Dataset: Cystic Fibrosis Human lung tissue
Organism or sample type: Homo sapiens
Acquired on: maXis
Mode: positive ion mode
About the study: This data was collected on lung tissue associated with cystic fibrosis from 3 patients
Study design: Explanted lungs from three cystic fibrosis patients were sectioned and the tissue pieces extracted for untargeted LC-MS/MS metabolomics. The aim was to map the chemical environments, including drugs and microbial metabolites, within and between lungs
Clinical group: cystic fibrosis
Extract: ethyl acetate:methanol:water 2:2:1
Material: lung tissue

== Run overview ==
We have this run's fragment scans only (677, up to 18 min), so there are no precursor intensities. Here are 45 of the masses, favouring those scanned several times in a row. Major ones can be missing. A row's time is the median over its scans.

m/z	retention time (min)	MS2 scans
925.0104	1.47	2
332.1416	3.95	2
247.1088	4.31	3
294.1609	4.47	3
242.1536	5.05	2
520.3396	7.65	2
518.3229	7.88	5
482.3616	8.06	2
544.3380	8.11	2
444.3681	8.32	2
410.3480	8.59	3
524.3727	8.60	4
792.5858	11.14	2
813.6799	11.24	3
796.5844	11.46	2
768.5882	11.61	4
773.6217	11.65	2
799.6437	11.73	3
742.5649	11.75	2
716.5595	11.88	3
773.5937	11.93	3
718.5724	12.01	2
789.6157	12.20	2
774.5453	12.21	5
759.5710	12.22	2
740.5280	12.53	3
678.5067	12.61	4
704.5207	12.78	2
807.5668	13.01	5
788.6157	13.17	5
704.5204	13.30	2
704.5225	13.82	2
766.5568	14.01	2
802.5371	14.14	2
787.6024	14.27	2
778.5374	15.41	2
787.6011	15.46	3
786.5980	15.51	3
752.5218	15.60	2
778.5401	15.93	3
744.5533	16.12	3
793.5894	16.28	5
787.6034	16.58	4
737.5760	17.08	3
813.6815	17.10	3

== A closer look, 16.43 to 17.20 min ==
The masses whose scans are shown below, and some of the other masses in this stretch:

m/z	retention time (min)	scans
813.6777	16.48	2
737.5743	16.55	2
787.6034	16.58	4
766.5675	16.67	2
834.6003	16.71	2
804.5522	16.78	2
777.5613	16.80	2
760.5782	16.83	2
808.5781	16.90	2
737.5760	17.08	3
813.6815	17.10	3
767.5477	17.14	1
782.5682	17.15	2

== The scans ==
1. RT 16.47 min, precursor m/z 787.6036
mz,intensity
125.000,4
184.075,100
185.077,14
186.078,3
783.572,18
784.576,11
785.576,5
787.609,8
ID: Ion formula C44H85NO8P+; adduct and structure open. Class: Glycerophospholipids. What was isolated is the M+1 isotope of that ion.

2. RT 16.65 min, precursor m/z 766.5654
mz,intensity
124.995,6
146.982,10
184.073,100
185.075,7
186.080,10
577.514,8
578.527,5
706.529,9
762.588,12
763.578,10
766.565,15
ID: Likely formula C40H80NO10P ([M+H]+, ion C40H81NO10P+). Class: Glycerophospholipids.
Peak assignments: m/z 578.527 C33H73NO4P+; m/z 766.565 C40H81NO10P+ (precursor)

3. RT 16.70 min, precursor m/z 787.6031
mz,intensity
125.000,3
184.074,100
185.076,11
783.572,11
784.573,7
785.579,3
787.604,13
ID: Ion formula C44H85NO8P+; adduct and structure open. Class: Glycerophospholipids. What was isolated is the M+1 isotope of that ion.

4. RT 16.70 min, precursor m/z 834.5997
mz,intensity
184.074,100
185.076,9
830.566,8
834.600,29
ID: Likely formula C48H84NO8P ([M+H]+, ion C48H85NO8P+). Class: Glycerophospholipids.

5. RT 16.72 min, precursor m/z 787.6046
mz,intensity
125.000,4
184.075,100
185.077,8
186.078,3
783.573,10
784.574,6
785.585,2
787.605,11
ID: Ion formula C44H85NO8P+; adduct and structure open. Class: Glycerophospholipids. What was isolated is the M+1 isotope of that ion.

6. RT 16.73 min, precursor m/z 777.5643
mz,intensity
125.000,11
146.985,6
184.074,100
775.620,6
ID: Best ion formula, uncertain: C45H79NO7P+. What was isolated is the M+1 isotope of that ion.

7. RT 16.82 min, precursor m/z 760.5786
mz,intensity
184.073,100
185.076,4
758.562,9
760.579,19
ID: Best ion formula, uncertain: C42H83NO8P+. This scan alone may not settle the call.

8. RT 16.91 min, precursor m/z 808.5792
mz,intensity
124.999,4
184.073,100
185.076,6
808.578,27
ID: Likely formula C42H82NO11P ([M+H]+, ion C42H83NO11P+). Class: Glycerophospholipids.

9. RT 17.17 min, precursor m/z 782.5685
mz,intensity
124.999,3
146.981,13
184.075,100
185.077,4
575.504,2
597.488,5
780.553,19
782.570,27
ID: Best ion formula, uncertain: C44H81NO8P+. Class: Glycerophospholipids.

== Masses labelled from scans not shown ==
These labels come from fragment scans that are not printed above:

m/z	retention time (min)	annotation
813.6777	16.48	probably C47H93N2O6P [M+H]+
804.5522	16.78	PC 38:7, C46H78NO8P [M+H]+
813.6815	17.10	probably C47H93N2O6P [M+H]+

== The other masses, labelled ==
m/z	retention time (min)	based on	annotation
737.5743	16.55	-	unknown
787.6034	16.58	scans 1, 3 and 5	perhaps an isotope peak of C44H85NO8P+
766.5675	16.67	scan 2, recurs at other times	probably C40H80NO10P [M+H]+ (perhaps background, or a peak's tail)
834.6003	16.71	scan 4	probably C48H84NO8P [M+H]+
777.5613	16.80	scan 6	perhaps an isotope peak of C45H79NO7P+
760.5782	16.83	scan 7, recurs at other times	tentatively C42H83NO8P+ (perhaps background, or a peak's tail)
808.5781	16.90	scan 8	probably C42H82NO11P [M+H]+
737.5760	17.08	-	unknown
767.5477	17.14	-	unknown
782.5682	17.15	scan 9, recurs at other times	tentatively C44H81NO8P+ (perhaps background, or a peak's tail)